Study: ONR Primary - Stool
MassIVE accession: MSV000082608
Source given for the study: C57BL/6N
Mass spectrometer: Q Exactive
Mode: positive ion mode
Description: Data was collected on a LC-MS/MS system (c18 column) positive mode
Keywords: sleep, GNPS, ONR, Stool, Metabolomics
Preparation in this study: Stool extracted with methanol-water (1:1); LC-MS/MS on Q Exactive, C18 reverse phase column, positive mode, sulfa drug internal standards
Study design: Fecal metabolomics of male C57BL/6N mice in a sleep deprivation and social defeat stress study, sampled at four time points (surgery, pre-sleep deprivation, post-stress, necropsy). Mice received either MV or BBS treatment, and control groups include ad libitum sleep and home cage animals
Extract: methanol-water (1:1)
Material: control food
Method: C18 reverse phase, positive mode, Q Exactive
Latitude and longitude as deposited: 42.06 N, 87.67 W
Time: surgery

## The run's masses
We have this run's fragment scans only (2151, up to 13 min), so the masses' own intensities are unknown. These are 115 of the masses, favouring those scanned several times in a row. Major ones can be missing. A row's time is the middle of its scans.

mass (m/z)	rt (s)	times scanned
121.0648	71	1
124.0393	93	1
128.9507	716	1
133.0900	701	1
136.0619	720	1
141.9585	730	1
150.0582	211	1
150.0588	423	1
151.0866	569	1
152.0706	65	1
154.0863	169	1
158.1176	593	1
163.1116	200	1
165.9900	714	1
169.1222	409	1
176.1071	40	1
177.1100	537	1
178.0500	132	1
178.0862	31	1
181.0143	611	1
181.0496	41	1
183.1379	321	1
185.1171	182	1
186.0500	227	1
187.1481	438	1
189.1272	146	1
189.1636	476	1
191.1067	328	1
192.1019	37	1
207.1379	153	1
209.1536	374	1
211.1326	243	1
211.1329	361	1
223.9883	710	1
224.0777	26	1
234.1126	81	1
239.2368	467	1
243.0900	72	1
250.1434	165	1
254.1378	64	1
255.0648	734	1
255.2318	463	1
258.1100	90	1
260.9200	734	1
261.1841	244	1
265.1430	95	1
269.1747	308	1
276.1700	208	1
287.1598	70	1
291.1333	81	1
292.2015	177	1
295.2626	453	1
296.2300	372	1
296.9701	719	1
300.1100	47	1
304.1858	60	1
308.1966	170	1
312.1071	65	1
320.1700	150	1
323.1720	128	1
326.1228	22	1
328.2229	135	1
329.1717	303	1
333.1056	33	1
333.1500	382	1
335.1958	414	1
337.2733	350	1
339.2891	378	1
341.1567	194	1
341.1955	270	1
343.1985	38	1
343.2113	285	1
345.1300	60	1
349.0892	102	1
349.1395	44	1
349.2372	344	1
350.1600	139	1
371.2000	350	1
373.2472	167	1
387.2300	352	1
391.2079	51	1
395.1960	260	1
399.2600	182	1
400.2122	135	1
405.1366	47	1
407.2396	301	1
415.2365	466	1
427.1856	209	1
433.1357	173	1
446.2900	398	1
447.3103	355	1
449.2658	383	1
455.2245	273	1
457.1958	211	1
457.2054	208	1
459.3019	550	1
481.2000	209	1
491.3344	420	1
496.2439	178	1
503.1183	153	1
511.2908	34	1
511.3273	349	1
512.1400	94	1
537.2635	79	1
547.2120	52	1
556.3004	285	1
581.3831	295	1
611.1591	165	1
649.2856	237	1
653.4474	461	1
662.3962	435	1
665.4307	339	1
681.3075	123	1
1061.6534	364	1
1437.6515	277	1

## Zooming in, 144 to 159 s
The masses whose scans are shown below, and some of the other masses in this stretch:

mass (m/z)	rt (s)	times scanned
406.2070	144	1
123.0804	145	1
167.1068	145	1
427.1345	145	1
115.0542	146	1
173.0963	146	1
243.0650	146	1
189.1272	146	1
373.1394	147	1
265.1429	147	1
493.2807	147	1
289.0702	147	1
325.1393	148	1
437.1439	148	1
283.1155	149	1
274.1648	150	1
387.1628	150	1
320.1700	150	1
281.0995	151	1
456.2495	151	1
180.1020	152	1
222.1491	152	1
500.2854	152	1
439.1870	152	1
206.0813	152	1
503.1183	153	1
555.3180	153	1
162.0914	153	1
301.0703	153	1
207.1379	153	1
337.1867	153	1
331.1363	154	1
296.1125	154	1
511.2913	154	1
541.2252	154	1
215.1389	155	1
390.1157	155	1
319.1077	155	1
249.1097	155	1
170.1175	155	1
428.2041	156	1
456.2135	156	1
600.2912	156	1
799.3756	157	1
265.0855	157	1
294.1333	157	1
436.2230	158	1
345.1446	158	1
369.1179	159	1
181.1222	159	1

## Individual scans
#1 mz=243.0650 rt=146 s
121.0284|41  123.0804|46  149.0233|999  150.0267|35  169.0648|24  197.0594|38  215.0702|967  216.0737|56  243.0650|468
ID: Ion formula C14H11O4+; adduct and structure open. Estimated probability 1.00.
Fragment ions:
  121.0284 C7H5O2+ (C7H6O2 lost)
  149.0233 C8H5O3+ (C6H6O lost)
  215.0702 C13H11O3+ (CO lost)
  243.0650 precursor

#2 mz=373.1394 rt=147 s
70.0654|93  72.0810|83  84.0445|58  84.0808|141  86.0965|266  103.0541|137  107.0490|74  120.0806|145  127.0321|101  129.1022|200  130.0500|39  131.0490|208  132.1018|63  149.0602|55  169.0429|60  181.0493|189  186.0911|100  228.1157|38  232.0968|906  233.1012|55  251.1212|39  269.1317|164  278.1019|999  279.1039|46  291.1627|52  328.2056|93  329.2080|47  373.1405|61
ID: Tentative formulas, best first: C19H21N2O6+ 0.66. The first would be C19H20N2O6 as [M+H]+. Assuming C19H21N2O6+: assigned ions: 278.1019 C14H16NO5+, 232.0968 C13H14NO3+, 186.0911 C12H12NO+, 181.0493 C9H9O4+, 149.0602 C9H9O2+, 132.1018 C6H14NO2+, 131.0490 C9H7O+, 129.1022 C6H13N2O+, 120.0806 C8H10N+, 107.0490 C7H7O+, 103.0541 C8H7+, 86.0965 C5H12N+, 84.0808 C5H10N+, 84.0445 C4H6NO+, 72.0810 C4H10N+, 70.0654 C4H8N+.

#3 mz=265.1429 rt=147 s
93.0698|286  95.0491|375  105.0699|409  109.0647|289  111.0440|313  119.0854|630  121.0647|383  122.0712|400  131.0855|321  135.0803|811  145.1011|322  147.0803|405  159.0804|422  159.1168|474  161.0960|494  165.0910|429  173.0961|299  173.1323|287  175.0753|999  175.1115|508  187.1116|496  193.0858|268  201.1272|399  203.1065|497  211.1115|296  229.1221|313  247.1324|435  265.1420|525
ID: Ion formula C15H21O4+; adduct and structure open. Estimated probability 1.00.
Fragment ions:
  93.0698 C7H9+ (C8H12O4 lost)
  95.0491 C6H7O+ (C9H14O3 lost)
  105.0699 C8H9+ (C7H12O4 lost)
  109.0647 C7H9O+ (C8H12O3 lost)
  111.0440 C6H7O2+ (C9H14O2 lost)
  119.0854 C9H11+ (C6H10O4 lost)
  121.0647 C8H9O+ (C7H12O3 lost)
  131.0855 C10H11+ (C5H10O4 lost)
  135.0803 C9H11O+ (C6H10O3 lost)
  145.1011 C11H13+ (C4H8O4 lost)
  147.0803 C10H11O+ (C5H10O3 lost)
  159.0804 C11H11O+ (C4H10O3 lost)
  159.1168 C12H15+ (C3H6O4 lost)
  161.0960 C11H13O+ (C4H8O3 lost)
  165.0910 C10H13O2+ (C5H8O2 lost)
  173.0961 C12H13O+ (C3H8O3 lost)
  173.1323 C13H17+ (C2H4O4 lost)
  175.0753 C11H11O2+ (C4H10O2 lost)
  175.1115 C12H15O+ (C3H6O3 lost)
  187.1116 C13H15O+ (C2H6O3 lost)
  193.0858 C11H13O3+ (C4H8O lost)
  201.1272 C14H17O+ (CH2O2 + H2O lost)
  203.1065 C13H15O2+ (C2H6O2 lost)
  211.1115 C15H15O+ (3 H2O lost)
  229.1221 C15H17O2+ (2 H2O lost)
  247.1324 C15H19O3+ (H2O lost)
  265.1420 precursor

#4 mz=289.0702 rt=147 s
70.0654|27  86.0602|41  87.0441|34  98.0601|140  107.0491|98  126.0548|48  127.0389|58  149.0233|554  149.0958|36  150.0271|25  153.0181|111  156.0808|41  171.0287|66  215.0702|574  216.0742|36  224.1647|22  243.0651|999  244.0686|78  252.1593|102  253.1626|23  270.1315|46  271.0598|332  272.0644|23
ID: Ion C15H13O6+, likely [M+H]+ of C15H12O6; structure open. Estimated probability 1.00.
Fragment ions:
  107.0491 C7H7O+ (C8H6O5 lost)
  127.0389 C6H7O3+ (C9H6O3 lost)
  149.0233 C8H5O3+ (C7H8O3 lost)
  153.0181 C7H5O4+ (C8H8O2 lost)
  171.0287 C7H7O5+ (C8H6O lost)
  215.0702 C13H11O3+ (C2H2O3 lost)
  243.0651 C14H11O4+ (CH2O2 lost)
  271.0598 C15H11O5+ (H2O lost)
Possible structures for C15H12O6 [M+H]+ (probability):
  Dihydrokaempferol, O=C1c2c(O)cc(O)cc2OC(c2ccc(O)cc2)C1O: 0.18
  Maesopsin, O=C1c2c(O)cc(O)cc2OC1(O)Cc1ccc(O)cc1: 0.06
  3,3,5,7-tetrahydroxy-2-phenyl-2H-chromen-4-one, O=C1c2c(O)cc(O)cc2OC(c2ccccc2)C1(O)O: 0.05
  none of these: 0.71

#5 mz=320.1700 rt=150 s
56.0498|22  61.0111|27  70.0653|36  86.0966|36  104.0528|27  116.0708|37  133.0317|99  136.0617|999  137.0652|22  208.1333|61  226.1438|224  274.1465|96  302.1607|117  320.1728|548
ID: Ion C15H22N5O3+, likely [M+H]+ of C15H21N5O3; structure open. Estimated probability 0.90.
Fragment ions:
  136.0617 C5H6N5+ (C10H16O3 lost)
  208.1333 C12H18NO2+ (C3H4N4O lost)
  226.1438 C12H20NO3+ (C3H2N4 lost)
  302.1607 C15H20N5O2+ (H2O lost)
  320.1728 precursor
Possible structures for C15H21N5O3 [M+H]+ (probability):
  O=C(O)CCCCCCCCC(=O)Nc1ncnc2nc[nH]c12 (in silico): 0.22
  none of these: 0.78

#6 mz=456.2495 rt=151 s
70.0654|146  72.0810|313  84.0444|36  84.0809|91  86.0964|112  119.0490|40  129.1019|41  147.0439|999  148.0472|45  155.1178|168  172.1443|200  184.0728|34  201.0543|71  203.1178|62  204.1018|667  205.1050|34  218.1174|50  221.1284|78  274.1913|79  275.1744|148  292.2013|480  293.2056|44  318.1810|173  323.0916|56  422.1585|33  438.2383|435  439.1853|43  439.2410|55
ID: Ion formula C25H34N3O5+; adduct and structure open. Estimated probability 0.92.
Fragment ions:
  70.0654 C4H8N+
  72.0810 C4H10N+
  84.0809 C5H10N+
  86.0964 C5H12N+
  129.1019 C6H13N2O+
  147.0439 C9H7O2+
  155.1178 C8H15N2O+
  172.1443 C8H18N3O+
  201.0543 C12H9O3+
  203.1178 C12H15N2O+
  204.1018 C12H14NO2+
  218.1174 C13H16NO2+
  221.1284 C12H17N2O2+
  274.1913 C16H24N3O+ (C9H10O4 lost)
  275.1744 C16H23N2O2+ (C9H11NO3 lost)
  292.2013 C16H26N3O2+ (C9H8O3 lost)
  318.1810 C17H24N3O3+ (C8H10O2 lost)
  438.2383 C25H32N3O4+ (H2O lost)

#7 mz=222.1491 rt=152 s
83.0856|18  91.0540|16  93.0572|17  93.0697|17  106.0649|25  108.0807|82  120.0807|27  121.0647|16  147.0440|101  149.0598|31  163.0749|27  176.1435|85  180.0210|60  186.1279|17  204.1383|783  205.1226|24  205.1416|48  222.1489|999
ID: Ion formula C13H20NO2+; adduct and structure open. Estimated probability 0.99.
Fragment ions:
  108.0807 C7H10N+ (C6H10O2 lost)
  176.1435 C12H18N+ (CH2O2 lost)
  204.1383 C13H18NO+ (H2O lost)
  222.1489 precursor

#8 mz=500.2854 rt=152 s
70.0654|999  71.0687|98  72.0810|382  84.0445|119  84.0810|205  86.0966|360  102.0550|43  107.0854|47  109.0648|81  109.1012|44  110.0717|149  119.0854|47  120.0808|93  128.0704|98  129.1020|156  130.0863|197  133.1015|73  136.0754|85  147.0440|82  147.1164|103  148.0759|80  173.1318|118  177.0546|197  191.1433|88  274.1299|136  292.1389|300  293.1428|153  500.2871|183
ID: Formula only (level 4): ion C24H37F3N5O3+; adduct uncertain.
Fragment ions:
  70.0654 C4H8N+
  72.0810 C4H10N+
  84.0445 C4H6NO+
  84.0810 C5H10N+
  86.0966 C5H12N+
  102.0550 C4H8NO2+
  107.0854 C8H11+
  109.0648 C7H9O+
  109.1012 C8H13+
  119.0854 C9H11+
  120.0808 C8H10N+
  128.0704 C6H10NO2+
  129.1020 C6H13N2O+
  130.0863 C6H12NO2+
  136.0754 C8H10NO+
  147.0440 C9H7O2+
  147.1164 C11H15+
  173.1318 C13H17+
  177.0546 C10H9O3+
  274.1299 C13H16N5O2+
  293.1428 C11H19F2N4O3+
  500.2871 precursor

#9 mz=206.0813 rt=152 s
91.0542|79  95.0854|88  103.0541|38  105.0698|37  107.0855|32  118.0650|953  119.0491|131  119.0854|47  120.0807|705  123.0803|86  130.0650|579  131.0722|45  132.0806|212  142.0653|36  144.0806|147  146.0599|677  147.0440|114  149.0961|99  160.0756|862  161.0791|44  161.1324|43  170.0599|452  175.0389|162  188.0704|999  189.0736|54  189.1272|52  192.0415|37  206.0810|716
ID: C11H11NO3, [M+H]+: Indolelactic acid or an isomer (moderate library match). O=C(O)C(O)Cc1c[nH]c2ccccc12. Class: Organoheterocyclic compounds > Indoles and derivatives.
Fragment ions:
  118.0650 C8H8N+ (C3H4O3 lost)
  130.0650 C9H8N+ (C2H4O3 lost)
  132.0806 C9H10N+ (C2H2O3 lost)
  142.0653 C10H8N+ (CH2O2 + H2O lost)
  144.0806 C10H10N+ (CH2O3 lost)
  146.0599 C9H8NO+ (C2H4O2 lost)
  160.0756 C10H10NO+ (CH2O2 lost)
  170.0599 C11H8NO+ (2 H2O lost)
  188.0704 C11H10NO2+ (H2O lost)
  206.0810 precursor

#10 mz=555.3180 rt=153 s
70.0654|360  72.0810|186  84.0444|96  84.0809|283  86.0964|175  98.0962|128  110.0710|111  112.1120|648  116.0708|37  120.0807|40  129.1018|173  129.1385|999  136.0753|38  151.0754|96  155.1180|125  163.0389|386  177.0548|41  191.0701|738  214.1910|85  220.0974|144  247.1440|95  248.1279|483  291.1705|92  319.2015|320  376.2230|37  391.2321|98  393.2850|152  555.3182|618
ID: Ion C30H43N4O6+, likely [M+H]+ of C30H42N4O6; structure open. Estimated probability 0.94.
Fragment ions:
  70.0654 C4H8N+
  72.0810 C4H10N+
  84.0444 C4H6NO+
  84.0809 C5H10N+
  86.0964 C5H12N+
  98.0962 C6H12N+
  110.0710 C5H8N3+
  112.1120 C7H14N+
  129.1018 C6H13N2O+
  129.1385 C7H17N2+
  151.0754 C9H11O2+
  155.1180 C8H15N2O+
  163.0389 C9H7O3+
  177.0548 C10H9O3+
  191.0701 C11H11O3+
  214.1910 C11H24N3O+
  220.0974 C12H14NO3+
  247.1440 C14H19N2O2+
  248.1279 C14H18NO3+
  291.1705 C16H23N2O3+
  319.2015 C18H27N2O3+
  393.2850 C21H37N4O3+ (C9H6O3 lost)
  555.3182 precursor

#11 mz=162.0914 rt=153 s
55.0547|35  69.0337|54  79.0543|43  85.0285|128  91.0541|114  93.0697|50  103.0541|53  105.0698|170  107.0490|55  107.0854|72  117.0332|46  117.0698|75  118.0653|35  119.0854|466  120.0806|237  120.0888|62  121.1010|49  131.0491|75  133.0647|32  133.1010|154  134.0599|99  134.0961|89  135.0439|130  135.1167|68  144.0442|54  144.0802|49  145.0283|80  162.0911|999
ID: Ion formula C10H12NO+; adduct and structure open. Estimated probability 0.92.
Fragment ions:
  55.0547 C4H7+ (C6H5NO lost)
  69.0337 C4H5O+ (C6H7N lost)
  79.0543 C6H7+ (C4H5NO lost)
  91.0541 C7H7+ (C3H5NO lost)
  93.0697 C7H9+ (C3H3NO lost)
  103.0541 C8H7+ (C2H5NO lost)
  105.0698 C8H9+ (C2H3NO lost)
  107.0490 C7H7O+ (C3H5N lost)
  107.0854 C8H11+ (C2HNO lost)
  117.0332 C8H5O+ (C2H7N lost)
  117.0698 C9H9+ (CH3NO lost)
  118.0653 C8H8N+ (C2H4O lost)
  119.0854 C9H11+ (HNCO lost)
  120.0806 C8H10N+ (C2H2O lost)
  131.0491 C9H7O+ (CH5N lost)
  133.0647 C9H9O+ (CH3N lost)
  134.0599 C8H8NO+ (C2H4 lost)
  134.0961 C9H12N+ (CO lost)
  144.0802 C10H10N+ (H2O lost)
  162.0911 precursor

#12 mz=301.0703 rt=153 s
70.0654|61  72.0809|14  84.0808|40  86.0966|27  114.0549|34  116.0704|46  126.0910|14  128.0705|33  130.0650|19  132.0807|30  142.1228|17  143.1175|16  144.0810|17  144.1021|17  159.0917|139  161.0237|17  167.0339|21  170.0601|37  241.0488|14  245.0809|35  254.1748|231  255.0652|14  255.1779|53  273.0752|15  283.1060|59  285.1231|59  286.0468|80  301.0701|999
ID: Fragments with one fitting formula: 144.1021 C7H14NO2+, 143.1175 C7H15N2O+, 130.0650 C9H8N+, 128.0705 C6H10NO2+, 126.0910 C7H12NO+, 116.0704 C5H10NO2+, 114.0549 C5H8NO2+, 86.0966 C5H12N+, 84.0808 C5H10N+, 72.0809 C4H10N+, 70.0654 C4H8N+.

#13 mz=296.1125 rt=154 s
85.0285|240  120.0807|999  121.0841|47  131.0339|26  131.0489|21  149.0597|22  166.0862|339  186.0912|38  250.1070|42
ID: Ion C14H18NO6+, likely [M+H]+ of C14H17NO6; structure open. Estimated probability 0.99. Likely class: Carboxylic acids and derivatives.
Fragment ions:
  85.0285 C4H5O2+
  120.0807 C8H10N+ (C6H8O6 lost)
  166.0862 C9H12NO2+ (C5H6O4 lost)
  250.1070 C13H16NO4+ (CH2O2 lost)
Possible structures for C14H17NO6 [M+H]+ (probability):
  O=C(CCC(O)C(=O)O)NC(Cc1ccccc1)C(=O)O (in silico): 0.20
  2-[[(1R)-1-carboxy-2-phenylethyl]amino]pentanedioic acid, O=C(O)CCC(NC(Cc1ccccc1)C(=O)O)C(=O)O: 0.03
  none of these: 0.77

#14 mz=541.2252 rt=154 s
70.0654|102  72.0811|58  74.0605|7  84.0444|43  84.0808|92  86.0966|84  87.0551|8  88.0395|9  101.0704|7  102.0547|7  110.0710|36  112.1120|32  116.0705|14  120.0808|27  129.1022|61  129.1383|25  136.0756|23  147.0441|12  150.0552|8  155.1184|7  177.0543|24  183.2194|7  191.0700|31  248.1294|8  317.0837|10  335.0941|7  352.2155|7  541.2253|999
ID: Fragments with one fitting formula: 155.1184 C8H15N2O+, 136.0756 C8H10NO+, 129.1383 C7H17N2+, 129.1022 C6H13N2O+, 120.0808 C8H10N+, 116.0705 C5H10NO2+, 112.1120 C7H14N+, 110.0710 C5H8N3+, 102.0547 C4H8NO2+, 101.0704 C4H9N2O+, 88.0395 C3H6NO2+, 87.0551 C3H7N2O+, 86.0966 C5H12N+, 84.0808 C5H10N+, 84.0444 C4H6NO+, 74.0605 C3H8NO+, 72.0811 C4H10N+, 70.0654 C4H8N+. Tentative formulas, best first: C22H33N6O10+ 0.22.

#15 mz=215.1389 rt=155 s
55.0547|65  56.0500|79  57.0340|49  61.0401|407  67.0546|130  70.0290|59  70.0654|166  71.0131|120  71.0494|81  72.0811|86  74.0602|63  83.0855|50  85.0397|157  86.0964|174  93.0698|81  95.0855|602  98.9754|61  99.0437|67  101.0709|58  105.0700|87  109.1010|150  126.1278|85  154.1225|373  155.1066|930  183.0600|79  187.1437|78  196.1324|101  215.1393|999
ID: [M+H]+ of C10H18N2O3; best candidate, uncertain: Dethiobiotin, CC1NC(=O)NC1CCCCCC(=O)O. Estimated probability 0.57.
Fragment ions:
  55.0547 C4H7+ (C6H12N2O3 lost)
  56.0500 C3H6N+ (C7H13NO3 lost)
  57.0340 C3H5O+ (C7H14N2O2 lost)
  67.0546 C5H7+ (C5H12N2O3 lost)
  70.0290 C3H4NO+ (C7H15NO2 lost)
  70.0654 C4H8N+ (C6H11NO3 lost)
  71.0131 C3H3O2+ (C7H16N2O lost)
  71.0494 C4H7O+ (C6H12N2O2 lost)
  72.0811 C4H10N+ (C6H9NO3 lost)
  74.0602 C3H8NO+ (C7H11NO2 lost)
  83.0855 C6H11+ (C4H8N2O3 lost)
  85.0397 C3H5N2O+ (C7H14O2 lost)
  86.0964 C5H12N+ (C5H7NO3 lost)
  93.0698 C7H9+ (C3H10N2O3 lost)
  95.0855 C7H11+ (C3H8N2O3 lost)
  99.0437 C5H7O2+ (C5H12N2O lost)
  101.0709 C4H9N2O+ (C6H10O2 lost)
  105.0700 C8H9+
  109.1010 C8H13+ (C2H6N2O3 lost)
  126.1278 C8H16N+ (C2H3NO3 lost)
  154.1225 C9H16NO+ (CH3NO2 lost)
  155.1066 C9H15O2+ (CH4N2O lost)
  187.1437 C9H19N2O2+ (CO lost)
  215.1393 precursor
Possible structures for C10H18N2O3 [M+H]+ (probability):
  Dethiobiotin, CC1NC(=O)NC1CCCCCC(=O)O: 0.57
  none of these: 0.43

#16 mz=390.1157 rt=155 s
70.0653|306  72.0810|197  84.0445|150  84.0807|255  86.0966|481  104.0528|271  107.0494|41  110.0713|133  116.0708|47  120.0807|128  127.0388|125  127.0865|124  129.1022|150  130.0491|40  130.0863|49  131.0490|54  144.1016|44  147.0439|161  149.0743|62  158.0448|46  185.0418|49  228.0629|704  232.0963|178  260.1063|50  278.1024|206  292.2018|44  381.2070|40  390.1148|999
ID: Losses from the precursor: C6H10O5 to 228.0629. Fragments with one fitting formula: 158.0448 C6H8NO4+, 144.1016 C7H14NO2+, 130.0863 C6H12NO2+, 129.1022 C6H13N2O+, 127.0865 C6H11N2O+, 127.0388 C6H7O3+, 120.0807 C8H10N+, 116.0708 C5H10NO2+, 110.0713 C5H8N3+, 107.0494 C7H7O+, 86.0966 C5H12N+, 84.0807 C5H10N+, 84.0445 C4H6NO+, 72.0810 C4H10N+, 70.0653 C4H8N+.

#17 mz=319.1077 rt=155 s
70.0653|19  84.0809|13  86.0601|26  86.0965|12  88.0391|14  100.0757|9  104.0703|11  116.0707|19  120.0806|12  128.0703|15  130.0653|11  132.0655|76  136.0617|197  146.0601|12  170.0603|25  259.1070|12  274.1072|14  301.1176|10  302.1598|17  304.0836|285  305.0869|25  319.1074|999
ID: Fragments with one fitting formula: 136.0617 C5H6N5+, 132.0655 C5H10NO3+, 128.0703 C6H10NO2+, 116.0707 C5H10NO2+, 86.0601 C4H8NO+, 70.0653 C4H8N+.

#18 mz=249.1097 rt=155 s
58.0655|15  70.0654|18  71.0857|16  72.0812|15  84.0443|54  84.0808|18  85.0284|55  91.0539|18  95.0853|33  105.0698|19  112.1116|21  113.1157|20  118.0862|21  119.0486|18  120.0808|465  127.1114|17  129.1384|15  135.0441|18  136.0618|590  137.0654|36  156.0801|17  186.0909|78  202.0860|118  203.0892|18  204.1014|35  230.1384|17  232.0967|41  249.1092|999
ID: Fragments with one fitting formula: 136.0618 C5H6N5+, 120.0808 C8H10N+, 95.0853 C7H11+, 85.0284 C4H5O2+, 84.0443 C4H6NO+.

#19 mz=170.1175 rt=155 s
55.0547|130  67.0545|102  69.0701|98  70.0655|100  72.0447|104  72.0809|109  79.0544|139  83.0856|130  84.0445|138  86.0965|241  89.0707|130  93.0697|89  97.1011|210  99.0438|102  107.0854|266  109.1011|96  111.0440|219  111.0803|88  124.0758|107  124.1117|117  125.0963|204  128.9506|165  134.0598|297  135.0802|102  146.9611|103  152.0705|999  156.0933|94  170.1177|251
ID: Ion C9H16NO2+, likely [M+H]+ of C9H15NO2; structure open. Estimated probability 0.73.
Fragment ions:
  55.0547 C4H7+ (C5H9NO2 lost)
  67.0545 C5H7+ (C4H9NO2 lost)
  69.0701 C5H9+ (C4H7NO2 lost)
  70.0655 C4H8N+ (C5H8O2 lost)
  72.0447 C3H6NO+ (C6H10O lost)
  72.0809 C4H10N+ (C5H6O2 lost)
  79.0544 C6H7+ (C3H9NO2 lost)
  83.0856 C6H11+ (C3H5NO2 lost)
  84.0445 C4H6NO+ (C5H10O lost)
  86.0965 C5H12N+ (C4H4O2 lost)
  93.0697 C7H9+ (C2H7NO2 lost)
  97.1011 C7H13+ (C2H3NO2 lost)
  99.0438 C5H7O2+ (C4H9N lost)
  107.0854 C8H11+ (CH5NO2 lost)
  109.1011 C8H13+ (CH3NO2 lost)
  111.0440 C6H7O2+ (C3H9N lost)
  111.0803 C7H11O+ (C2H5NO lost)
  124.0758 C7H10NO+ (C2H6O lost)
  124.1117 C8H14N+ (CH2O2 lost)
  125.0963 C8H13O+ (CH3NO lost)
  135.0802 C9H11O+ (H2O + NH3 lost)
  170.1177 precursor

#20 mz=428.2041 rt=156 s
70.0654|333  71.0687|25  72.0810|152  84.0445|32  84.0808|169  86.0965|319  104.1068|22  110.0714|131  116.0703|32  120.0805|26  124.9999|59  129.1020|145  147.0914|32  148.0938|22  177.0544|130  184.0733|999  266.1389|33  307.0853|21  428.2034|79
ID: Ion C17H35NO9P+, likely [M+H]+ of C17H34NO9P; structure open. Estimated probability 0.80.
Fragment ions:
  70.0654 C4H8N+
  72.0810 C4H10N+
  84.0808 C5H10N+
  86.0965 C5H12N+
  124.9999 C2H6O4P+
  177.0544 C10H9O3+
  184.0733 C5H15NO4P+
  428.2034 precursor

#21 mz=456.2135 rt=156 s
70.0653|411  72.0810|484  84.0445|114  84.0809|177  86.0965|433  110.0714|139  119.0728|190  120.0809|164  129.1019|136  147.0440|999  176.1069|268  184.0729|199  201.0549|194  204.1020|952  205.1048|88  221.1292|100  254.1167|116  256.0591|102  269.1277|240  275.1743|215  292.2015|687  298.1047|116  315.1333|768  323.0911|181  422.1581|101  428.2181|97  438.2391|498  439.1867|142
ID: Losses from the precursor: NH3 to 439.1867. Fragments with one fitting formula: 129.1019 C6H13N2O+, 120.0809 C8H10N+, 110.0714 C5H8N3+, 86.0965 C5H12N+, 84.0809 C5H10N+, 84.0445 C4H6NO+, 72.0810 C4H10N+, 70.0653 C4H8N+. Tentative formulas, best first: C24H30N3O6+ 0.35.

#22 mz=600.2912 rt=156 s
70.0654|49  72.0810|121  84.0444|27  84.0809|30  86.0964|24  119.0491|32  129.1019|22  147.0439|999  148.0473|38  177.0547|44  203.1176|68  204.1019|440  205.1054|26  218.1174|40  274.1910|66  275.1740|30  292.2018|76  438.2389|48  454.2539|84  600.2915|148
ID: Ion C31H42N3O9+, likely [M+H]+ of C31H41N3O9; structure open. Estimated probability 0.98. Likely class: Organooxygen compounds.
Fragment ions:
  70.0654 C4H8N+
  72.0810 C4H10N+
  147.0439 C9H7O2+
  177.0547 C10H9O3+
  203.1176 C12H15N2O+
  204.1019 C12H14NO2+
  218.1174 C13H16NO2+
  274.1910 C16H24N3O+
  292.2018 C16H26N3O2+
  438.2389 C25H32N3O4+ (C6H10O5 lost)
  454.2539 C22H36N3O7+ (C9H6O2 lost)
  600.2915 precursor

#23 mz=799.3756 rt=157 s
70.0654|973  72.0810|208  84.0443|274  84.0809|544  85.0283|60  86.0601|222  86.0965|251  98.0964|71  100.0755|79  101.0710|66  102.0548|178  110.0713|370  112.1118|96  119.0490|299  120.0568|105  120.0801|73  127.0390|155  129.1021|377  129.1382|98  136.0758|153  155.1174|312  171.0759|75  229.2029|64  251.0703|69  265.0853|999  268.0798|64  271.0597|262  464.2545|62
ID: Fragments with one fitting formula: 171.0759 C7H11N2O3+, 136.0758 C8H10NO+, 129.1382 C7H17N2+, 129.1021 C6H13N2O+, 127.0390 C6H7O3+, 112.1118 C7H14N+, 110.0713 C5H8N3+, 102.0548 C4H8NO2+, 101.0710 C4H9N2O+, 100.0755 C5H10NO+, 98.0964 C6H12N+, 86.0965 C5H12N+, 86.0601 C4H8NO+, 85.0283 C4H5O2+, 84.0809 C5H10N+, 84.0443 C4H6NO+, 72.0810 C4H10N+, 70.0654 C4H8N+.

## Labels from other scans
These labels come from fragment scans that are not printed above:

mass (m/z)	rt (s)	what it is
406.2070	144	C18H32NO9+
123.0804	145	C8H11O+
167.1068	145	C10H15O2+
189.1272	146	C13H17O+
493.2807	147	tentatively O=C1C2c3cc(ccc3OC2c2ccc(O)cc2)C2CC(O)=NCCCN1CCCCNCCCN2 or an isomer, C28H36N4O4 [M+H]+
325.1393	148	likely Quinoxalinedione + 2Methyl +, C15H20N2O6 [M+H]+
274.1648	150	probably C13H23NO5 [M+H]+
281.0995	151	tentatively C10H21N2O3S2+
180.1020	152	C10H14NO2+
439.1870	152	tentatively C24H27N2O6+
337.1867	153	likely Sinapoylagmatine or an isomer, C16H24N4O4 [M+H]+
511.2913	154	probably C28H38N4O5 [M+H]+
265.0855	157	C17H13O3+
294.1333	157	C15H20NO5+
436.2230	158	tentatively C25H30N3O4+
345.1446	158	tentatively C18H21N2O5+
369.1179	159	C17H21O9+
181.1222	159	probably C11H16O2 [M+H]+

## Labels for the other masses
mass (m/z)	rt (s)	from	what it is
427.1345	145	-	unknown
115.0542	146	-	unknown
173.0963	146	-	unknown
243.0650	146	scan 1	C14H11O4+
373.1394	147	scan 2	unknown
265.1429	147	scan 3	C15H21O4+
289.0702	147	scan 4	probably C15H12O6 [M+H]+
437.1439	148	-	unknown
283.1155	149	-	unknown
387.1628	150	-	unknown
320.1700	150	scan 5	probably C15H21N5O3 [M+H]+
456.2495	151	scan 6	C25H34N3O5+
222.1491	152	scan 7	C13H20NO2+
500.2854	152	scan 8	C24H37F3N5O3+
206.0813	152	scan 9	tentatively Indolelactic acid or an isomer, C11H11NO3 [M+H]+
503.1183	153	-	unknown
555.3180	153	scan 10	probably C30H42N4O6 [M+H]+
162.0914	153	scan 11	C10H12NO+
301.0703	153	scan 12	unknown
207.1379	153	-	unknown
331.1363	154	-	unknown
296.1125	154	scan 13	probably C14H17NO6 [M+H]+
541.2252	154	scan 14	unknown
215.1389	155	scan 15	tentatively Dethiobiotin, C10H18N2O3 [M+H]+
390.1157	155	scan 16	unknown
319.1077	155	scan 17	unknown
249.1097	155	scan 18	unknown
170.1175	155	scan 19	probably C9H15NO2 [M+H]+
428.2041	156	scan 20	probably C17H34NO9P [M+H]+
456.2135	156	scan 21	unknown
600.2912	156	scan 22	probably C31H41N3O9 [M+H]+
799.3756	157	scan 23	unknown